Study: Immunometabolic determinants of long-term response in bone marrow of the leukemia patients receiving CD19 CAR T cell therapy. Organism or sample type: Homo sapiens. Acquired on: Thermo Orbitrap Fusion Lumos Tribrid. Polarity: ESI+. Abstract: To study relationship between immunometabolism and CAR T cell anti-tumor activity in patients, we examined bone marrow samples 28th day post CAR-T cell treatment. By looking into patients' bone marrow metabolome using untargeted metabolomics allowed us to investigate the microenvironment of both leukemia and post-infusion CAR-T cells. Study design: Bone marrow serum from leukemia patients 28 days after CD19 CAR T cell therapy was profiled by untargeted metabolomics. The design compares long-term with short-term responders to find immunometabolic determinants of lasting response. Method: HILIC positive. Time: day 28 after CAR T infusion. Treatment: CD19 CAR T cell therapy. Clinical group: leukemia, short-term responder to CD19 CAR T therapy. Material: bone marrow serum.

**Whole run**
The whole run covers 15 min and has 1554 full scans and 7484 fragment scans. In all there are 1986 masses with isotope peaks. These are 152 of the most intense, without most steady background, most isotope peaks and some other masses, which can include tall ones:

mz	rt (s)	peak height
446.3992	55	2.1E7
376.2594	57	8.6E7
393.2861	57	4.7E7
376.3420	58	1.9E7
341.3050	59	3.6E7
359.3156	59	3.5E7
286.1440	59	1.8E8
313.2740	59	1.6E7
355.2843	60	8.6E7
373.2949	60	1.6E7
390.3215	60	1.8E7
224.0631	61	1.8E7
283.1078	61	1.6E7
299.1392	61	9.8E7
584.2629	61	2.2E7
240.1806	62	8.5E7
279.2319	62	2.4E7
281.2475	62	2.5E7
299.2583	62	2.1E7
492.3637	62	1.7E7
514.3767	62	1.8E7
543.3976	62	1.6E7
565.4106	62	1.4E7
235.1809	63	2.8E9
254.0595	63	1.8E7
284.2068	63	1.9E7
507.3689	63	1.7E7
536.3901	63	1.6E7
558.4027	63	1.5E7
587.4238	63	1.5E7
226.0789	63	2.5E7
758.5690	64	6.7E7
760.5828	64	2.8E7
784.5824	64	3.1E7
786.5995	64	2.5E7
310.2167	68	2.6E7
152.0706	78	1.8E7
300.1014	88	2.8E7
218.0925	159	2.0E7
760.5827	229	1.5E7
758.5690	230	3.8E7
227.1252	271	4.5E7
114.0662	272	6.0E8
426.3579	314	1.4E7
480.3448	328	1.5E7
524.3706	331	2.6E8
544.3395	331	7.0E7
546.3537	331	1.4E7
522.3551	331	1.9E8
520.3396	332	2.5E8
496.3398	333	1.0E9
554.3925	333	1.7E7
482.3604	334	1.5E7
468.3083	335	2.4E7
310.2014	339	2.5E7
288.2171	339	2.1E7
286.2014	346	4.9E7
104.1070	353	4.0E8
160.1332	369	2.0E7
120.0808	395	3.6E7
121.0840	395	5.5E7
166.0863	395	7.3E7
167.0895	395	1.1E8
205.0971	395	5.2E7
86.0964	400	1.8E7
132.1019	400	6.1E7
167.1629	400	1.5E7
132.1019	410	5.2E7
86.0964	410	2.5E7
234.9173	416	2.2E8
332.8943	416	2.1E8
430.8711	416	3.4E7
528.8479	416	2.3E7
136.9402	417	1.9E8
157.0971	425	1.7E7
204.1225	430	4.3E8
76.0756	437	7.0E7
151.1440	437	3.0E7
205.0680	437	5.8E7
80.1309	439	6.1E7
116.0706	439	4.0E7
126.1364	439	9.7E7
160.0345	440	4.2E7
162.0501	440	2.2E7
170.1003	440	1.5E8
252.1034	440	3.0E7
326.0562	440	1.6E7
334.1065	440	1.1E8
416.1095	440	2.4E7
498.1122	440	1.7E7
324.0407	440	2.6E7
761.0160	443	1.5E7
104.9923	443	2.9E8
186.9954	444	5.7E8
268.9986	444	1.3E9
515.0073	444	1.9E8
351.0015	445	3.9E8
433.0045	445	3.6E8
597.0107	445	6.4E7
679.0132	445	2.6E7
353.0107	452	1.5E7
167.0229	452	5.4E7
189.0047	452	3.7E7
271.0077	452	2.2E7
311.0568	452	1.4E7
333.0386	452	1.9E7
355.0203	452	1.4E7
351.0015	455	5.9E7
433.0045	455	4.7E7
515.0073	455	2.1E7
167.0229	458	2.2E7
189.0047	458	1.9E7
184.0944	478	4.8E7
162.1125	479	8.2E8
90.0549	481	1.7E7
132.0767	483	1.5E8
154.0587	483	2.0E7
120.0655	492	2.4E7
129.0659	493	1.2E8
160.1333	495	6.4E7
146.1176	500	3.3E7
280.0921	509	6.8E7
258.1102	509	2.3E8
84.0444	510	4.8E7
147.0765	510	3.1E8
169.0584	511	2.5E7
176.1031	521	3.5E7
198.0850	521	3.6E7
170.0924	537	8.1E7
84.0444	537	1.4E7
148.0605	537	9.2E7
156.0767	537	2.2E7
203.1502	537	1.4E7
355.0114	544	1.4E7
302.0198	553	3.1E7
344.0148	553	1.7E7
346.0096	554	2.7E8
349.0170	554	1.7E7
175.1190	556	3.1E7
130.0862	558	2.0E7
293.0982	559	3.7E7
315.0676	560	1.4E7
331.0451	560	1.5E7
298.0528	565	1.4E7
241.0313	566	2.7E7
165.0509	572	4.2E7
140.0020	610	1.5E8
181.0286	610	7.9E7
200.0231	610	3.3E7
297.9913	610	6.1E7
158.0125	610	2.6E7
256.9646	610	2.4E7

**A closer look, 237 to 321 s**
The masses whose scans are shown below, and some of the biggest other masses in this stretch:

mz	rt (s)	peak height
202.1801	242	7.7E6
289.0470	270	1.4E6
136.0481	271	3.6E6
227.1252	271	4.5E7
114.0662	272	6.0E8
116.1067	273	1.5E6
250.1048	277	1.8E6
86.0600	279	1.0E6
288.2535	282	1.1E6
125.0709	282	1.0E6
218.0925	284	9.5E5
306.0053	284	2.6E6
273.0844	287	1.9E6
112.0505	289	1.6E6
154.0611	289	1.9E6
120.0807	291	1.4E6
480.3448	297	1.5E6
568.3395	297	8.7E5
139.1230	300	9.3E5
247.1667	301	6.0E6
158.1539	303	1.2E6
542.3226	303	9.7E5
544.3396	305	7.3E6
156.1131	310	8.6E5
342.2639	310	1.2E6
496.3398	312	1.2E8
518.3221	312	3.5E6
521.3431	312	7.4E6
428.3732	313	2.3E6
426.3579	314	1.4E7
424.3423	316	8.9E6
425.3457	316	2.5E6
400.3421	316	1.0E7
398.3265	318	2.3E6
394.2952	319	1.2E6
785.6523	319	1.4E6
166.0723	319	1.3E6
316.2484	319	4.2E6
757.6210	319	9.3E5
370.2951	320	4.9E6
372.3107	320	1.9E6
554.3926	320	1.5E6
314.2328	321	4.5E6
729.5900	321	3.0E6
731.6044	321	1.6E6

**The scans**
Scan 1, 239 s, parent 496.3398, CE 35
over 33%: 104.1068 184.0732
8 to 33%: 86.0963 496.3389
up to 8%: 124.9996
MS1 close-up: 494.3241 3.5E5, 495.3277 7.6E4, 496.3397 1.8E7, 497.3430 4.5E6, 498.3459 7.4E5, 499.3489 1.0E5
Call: LPC 16:0, C24H50NO7P, [M+H]+; lysophosphatidylcholine by its class-specific fragments.
Annotated peaks: 496.3389 C24H51NO7P+ (precursor) | 184.0732 C5H15NO4P+ | 124.9996 C2H6O4P+ | 104.1068 C5H14NO+ | 86.0963 C5H12N+

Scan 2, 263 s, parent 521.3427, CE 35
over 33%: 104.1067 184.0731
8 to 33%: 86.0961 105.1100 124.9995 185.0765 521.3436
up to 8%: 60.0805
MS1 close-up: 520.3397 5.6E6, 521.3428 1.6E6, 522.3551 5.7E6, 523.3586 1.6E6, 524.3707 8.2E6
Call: Likely the lipid LPC 18:2 (C26H50NO7P, [M+H]+). The selected precursor is its M+1 isotope peak. (p = 0.82)

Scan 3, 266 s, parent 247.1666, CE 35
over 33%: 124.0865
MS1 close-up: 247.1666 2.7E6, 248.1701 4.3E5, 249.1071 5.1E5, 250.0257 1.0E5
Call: Ion formula probably C12H19N6+. (p = 0.74).
Annotated peaks: 124.0865 C6H10N3+

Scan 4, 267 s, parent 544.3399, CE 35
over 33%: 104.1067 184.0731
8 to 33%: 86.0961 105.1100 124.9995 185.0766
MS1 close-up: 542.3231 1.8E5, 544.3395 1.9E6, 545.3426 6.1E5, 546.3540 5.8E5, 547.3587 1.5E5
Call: A weak lead: LPC 20:4, C28H50NO7P, [M+H]+. (p = 0.53).
Annotated peaks: 184.0731 C5H15NO4P+ | 124.9995 C2H6O4P+ | 104.1067 C5H14NO+ | 86.0961 C5H12N+

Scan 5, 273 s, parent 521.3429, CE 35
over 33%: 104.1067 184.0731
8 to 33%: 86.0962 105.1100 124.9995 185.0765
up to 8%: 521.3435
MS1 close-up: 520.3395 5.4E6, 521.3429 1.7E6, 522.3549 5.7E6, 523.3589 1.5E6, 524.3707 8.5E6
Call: Likely the lipid LPC 18:2 (C26H50NO7P, [M+H]+). The selected precursor is its M+1 isotope peak. (p = 0.83)

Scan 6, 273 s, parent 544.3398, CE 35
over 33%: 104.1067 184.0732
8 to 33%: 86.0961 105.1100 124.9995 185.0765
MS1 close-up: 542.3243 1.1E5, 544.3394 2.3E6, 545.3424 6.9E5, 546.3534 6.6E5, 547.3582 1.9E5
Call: A weak lead: LPC 20:4, C28H50NO7P, [M+H]+. (p = 0.53).
Annotated peaks: 184.0732 C5H15NO4P+ | 124.9995 C2H6O4P+ | 104.1067 C5H14NO+ | 86.0961 C5H12N+

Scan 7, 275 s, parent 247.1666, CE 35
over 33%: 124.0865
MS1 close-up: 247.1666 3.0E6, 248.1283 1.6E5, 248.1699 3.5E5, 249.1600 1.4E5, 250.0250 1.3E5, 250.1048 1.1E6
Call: Ion formula probably C12H19N6+. (p = 0.74).
Annotated peaks: 124.0865 C6H10N3+

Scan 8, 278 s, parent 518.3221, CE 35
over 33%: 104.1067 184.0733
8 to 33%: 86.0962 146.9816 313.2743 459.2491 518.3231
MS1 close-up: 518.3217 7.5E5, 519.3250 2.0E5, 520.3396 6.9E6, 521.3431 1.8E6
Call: This mass peaks at the same time as that of scan 1, and together they fit one molecule, C24H50NO7P, as [M+H]+ there and [M+Na]+ here. Likely the lipid LPC 16:0 (C24H50NO7P, [M+Na]+). (p = 0.89).
Annotated peaks: 518.3231 C24H50NNaO7P+ (precursor) | 146.9816 C2H5NaO4P+ | 104.1067 C5H14NO+ | 86.0962 C5H12N+

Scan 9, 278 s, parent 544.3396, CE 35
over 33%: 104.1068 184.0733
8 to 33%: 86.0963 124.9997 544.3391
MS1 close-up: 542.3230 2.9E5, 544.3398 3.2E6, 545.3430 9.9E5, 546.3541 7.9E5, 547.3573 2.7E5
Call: Ion formula probably C26H52NNaO7P+. Another ion of the same compound would help confirm this. (p = 0.82).
Annotated peaks: 544.3391 C26H52NNaO7P+ (precursor) | 104.1068 C5H14NO+ | 86.0963 C5H12N+

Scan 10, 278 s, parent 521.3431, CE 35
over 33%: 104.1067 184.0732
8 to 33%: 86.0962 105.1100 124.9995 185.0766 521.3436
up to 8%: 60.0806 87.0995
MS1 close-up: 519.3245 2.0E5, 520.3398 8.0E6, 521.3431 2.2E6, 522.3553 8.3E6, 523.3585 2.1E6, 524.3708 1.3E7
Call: Likely the lipid LPC 18:2 (C26H50NO7P, [M+H]+). The selected precursor is its M+1 isotope peak. (p = 0.82)

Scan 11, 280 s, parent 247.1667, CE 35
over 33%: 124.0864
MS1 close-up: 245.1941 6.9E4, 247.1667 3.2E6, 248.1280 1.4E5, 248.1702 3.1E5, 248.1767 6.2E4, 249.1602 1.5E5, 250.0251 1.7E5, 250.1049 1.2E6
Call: Ion formula probably C12H19N6+. (p = 0.74).
Annotated peaks: 124.0864 C6H10N3+

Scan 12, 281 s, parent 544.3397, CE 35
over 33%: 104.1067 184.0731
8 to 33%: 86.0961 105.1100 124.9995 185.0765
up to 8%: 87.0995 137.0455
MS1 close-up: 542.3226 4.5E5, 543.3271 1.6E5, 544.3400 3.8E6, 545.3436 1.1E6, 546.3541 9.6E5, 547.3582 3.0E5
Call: Ion formula probably C26H52NNaO7P+. (p = 0.87). Likely class: Glycerophospholipids. Another ion of the same compound would help confirm this.
Annotated peaks: 104.1067 C5H14NO+ | 86.0961 C5H12N+

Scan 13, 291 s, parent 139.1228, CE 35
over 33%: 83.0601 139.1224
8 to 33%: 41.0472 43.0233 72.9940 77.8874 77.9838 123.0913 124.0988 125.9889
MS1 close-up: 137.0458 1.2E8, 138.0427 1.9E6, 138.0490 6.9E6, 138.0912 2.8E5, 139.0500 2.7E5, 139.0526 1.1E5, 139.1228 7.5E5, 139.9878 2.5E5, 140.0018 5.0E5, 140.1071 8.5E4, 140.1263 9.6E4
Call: Ion formula C8H15N2+; adduct and structure open.

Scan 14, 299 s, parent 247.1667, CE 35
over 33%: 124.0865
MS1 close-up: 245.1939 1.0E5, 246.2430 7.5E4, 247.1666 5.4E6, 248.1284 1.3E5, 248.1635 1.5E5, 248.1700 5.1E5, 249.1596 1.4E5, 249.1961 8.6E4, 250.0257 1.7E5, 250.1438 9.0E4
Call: Ion formula probably C12H19N6+. (p = 0.74).
Annotated peaks: 124.0865 C6H10N3+

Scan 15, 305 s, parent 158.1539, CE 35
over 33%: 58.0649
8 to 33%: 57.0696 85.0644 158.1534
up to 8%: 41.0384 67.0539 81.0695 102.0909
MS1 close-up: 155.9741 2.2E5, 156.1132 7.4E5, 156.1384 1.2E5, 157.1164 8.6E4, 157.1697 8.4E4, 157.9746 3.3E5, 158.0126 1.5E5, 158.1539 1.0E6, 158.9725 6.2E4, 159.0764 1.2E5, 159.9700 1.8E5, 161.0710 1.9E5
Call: Likely 2,2,6,6-Tetramethyl-4-piperidinol, CC1(C)CC(O)CC(C)(C)N1 (C9H19NO, [M+H]+). (p = 0.75).
Annotated peaks: 158.1534 C9H20NO+ (precursor) | 102.0909 C5H12NO+ loss of C4H8 | 85.0644 C5H9O+ loss of C4H11N | 81.0695 C6H9+ | 67.0539 C5H7+ | 58.0649 C3H8N+ | 57.0696 C4H9+ | 41.0384 C3H5+
Chance of each structure for C9H19NO [M+H]+: 2,2,6,6-Tetramethyl-4-piperidinol, CC1(C)CC(O)CC(C)(C)N1 0.75 | none of these 0.25

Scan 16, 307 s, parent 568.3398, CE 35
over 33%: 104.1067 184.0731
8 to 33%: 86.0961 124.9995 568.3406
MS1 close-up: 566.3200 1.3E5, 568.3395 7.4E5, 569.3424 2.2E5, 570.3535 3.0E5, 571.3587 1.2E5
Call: Likely formula C30H50NO7P ([M+H]+, ion C30H51NO7P+). (p = 0.86). Likely class: Glycerophospholipids.
Annotated peaks: 568.3406 C30H51NO7P+ (precursor) | 184.0731 C5H15NO4P+ | 124.9995 C2H6O4P+ | 104.1067 C5H14NO+ | 86.0961 C5H12N+

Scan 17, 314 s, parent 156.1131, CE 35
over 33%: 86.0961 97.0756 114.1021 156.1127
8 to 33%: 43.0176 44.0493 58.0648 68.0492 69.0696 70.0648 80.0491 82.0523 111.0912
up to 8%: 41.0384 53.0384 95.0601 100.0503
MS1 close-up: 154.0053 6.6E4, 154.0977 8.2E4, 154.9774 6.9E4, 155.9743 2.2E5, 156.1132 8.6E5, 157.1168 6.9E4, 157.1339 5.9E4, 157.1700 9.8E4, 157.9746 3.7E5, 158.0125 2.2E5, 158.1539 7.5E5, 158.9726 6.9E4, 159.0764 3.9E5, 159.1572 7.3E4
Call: Likely formula C7H13N3O ([M+H]+, ion C7H14N3O+). (p = 0.83).
Annotated peaks: 156.1127 C7H14N3O+ (precursor) | 114.1021 C5H12N3+ loss of C2H2O | 111.0912 C6H11N2+ loss of CH3NO | 100.0503 C3H6N3O+ loss of C4H8 | 97.0756 C5H9N2+ loss of C2H5NO | 95.0601 C5H7N2+ loss of C2H7NO | 86.0961 C5H12N+ loss of C2H2N2O | 80.0491 C5H6N+ loss of C2H8N2O | 70.0648 C4H8N+ loss of C3H6N2O | 69.0696 C5H9+ loss of C2H5N3O | 68.0492 C4H6N+ loss of C3H8N2O | 58.0648 C3H8N+ loss of C4H6N2O | 53.0384 C4H5+ | 44.0493 C2H6N+ | 43.0176 C2H3O+ | 41.0384 C3H5+

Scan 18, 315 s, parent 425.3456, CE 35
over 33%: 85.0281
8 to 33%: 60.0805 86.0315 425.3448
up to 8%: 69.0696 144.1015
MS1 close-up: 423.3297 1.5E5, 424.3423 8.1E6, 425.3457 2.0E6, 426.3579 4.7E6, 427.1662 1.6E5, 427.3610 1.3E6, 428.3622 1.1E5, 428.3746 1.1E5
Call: Ion formula C25H46NO4+; adduct and structure open. (p = 0.98) Likely class: Fatty Acyls. The selected precursor is its M+1 isotope peak.

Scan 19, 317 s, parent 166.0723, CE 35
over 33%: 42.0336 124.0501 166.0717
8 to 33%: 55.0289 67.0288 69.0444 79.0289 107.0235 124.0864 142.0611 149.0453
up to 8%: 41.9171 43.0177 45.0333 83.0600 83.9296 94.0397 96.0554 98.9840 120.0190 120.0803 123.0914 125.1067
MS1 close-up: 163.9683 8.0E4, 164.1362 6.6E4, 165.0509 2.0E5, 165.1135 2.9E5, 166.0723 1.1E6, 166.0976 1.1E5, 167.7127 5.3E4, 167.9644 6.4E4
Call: Tentatively 7-MeG, Cn1cnc2nc(N)nc(O)c21 (C6H7N5O, [M+H]+). (p = 0.52). Likely class: Imidazopyrimidines.
Annotated peaks: 166.0717 C6H8N5O+ (precursor) | 149.0453 C6H5N4O+ loss of NH3 | 124.0501 C5H6N3O+ loss of CH2N2 | 107.0235 C5H3N2O+ loss of CH5N3 | 96.0554 C4H6N3+ loss of C2H2N2O | 94.0397 C4H4N3+ loss of C2H4N2O | 83.0600 C4H7N2+ loss of C2HN3O | 79.0289 C4H3N2+ loss of C2H5N3O | 69.0444 C3H5N2+ loss of C3H3N3O | 67.0288 C3H3N2+ loss of C3H5N3O | 55.0289 C2H3N2+ | 45.0333 C2H5O+ | 43.0177 C2H3O+ | 42.0336 C2H4N+
Chance of each structure for C6H7N5O [M+H]+: 7-MeG, Cn1cnc2nc(N)nc(O)c21 0.52 | 9-Methylguanine, Cn1cnc2c(O)nc(N)nc21 0.17 | 8-amino-6-methyl-1,7-dihydropurin-2-one, Cc1[nH]c(=O)nc2nc(N)[nH]c12 0.03 | none of these 0.28

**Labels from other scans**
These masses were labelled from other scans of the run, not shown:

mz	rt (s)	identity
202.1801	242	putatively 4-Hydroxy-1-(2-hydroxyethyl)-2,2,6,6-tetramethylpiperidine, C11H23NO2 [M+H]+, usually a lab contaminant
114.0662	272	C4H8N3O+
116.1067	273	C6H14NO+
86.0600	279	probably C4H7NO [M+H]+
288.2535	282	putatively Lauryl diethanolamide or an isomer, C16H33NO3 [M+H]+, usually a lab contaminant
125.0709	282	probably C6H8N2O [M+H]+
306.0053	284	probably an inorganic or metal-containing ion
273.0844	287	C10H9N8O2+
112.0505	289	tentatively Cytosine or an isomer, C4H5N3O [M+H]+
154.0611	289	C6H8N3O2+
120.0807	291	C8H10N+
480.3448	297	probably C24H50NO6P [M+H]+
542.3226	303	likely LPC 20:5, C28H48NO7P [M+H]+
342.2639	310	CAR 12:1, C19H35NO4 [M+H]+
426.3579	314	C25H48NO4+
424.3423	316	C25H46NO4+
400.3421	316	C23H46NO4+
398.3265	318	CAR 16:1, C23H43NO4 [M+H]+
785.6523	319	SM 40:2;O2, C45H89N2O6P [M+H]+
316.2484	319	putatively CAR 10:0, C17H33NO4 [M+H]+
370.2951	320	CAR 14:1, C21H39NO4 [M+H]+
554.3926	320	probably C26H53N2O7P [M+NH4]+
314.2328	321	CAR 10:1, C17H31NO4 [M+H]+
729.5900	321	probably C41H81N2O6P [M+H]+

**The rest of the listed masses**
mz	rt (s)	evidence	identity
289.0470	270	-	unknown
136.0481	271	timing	probably [M+Na]+ of the molecule that gives 114.0662 (C4H7N3O)
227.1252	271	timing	probably [2M+H]+ of the molecule that gives 114.0662 (C4H7N3O)
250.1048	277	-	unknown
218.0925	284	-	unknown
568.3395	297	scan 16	probably C30H50NO7P [M+H]+
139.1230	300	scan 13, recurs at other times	probably C8H15N2+ (perhaps background, or a peak's tail)
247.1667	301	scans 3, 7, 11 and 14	tentatively C12H19N6+
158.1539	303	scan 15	likely 2,2,6,6-Tetramethyl-4-piperidinol, C9H19NO [M+H]+, usually a lab contaminant
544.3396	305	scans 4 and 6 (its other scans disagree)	tentatively LPC 20:4, C28H50NO7P [M+H]+
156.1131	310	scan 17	probably C7H13N3O [M+H]+
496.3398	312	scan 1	LPC 16:0, C24H50NO7P [M+H]+
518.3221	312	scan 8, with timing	probably [M+Na]+ of the molecule that gives 496.3398 (LPC 16:0)
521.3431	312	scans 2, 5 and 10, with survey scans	probably an isotope peak of 520.3397
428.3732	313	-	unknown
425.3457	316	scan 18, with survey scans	probably an isotope peak of 424.3423
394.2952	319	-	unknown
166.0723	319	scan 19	tentatively 7-MeG, C6H7N5O [M+H]+
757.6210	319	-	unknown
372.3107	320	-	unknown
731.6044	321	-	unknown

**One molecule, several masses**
- At 272 s, 3 masses probably come from one molecule, C4H7N3O: 114.0662 [M+H]+, 136.0481 [M+Na]+ and 227.1252 [2M+H]+.
- At 312 s, 2 masses probably come from one molecule, LPC 16:0 (C24H50NO7P): 496.3398 [M+H]+ and 518.3221 [M+Na]+.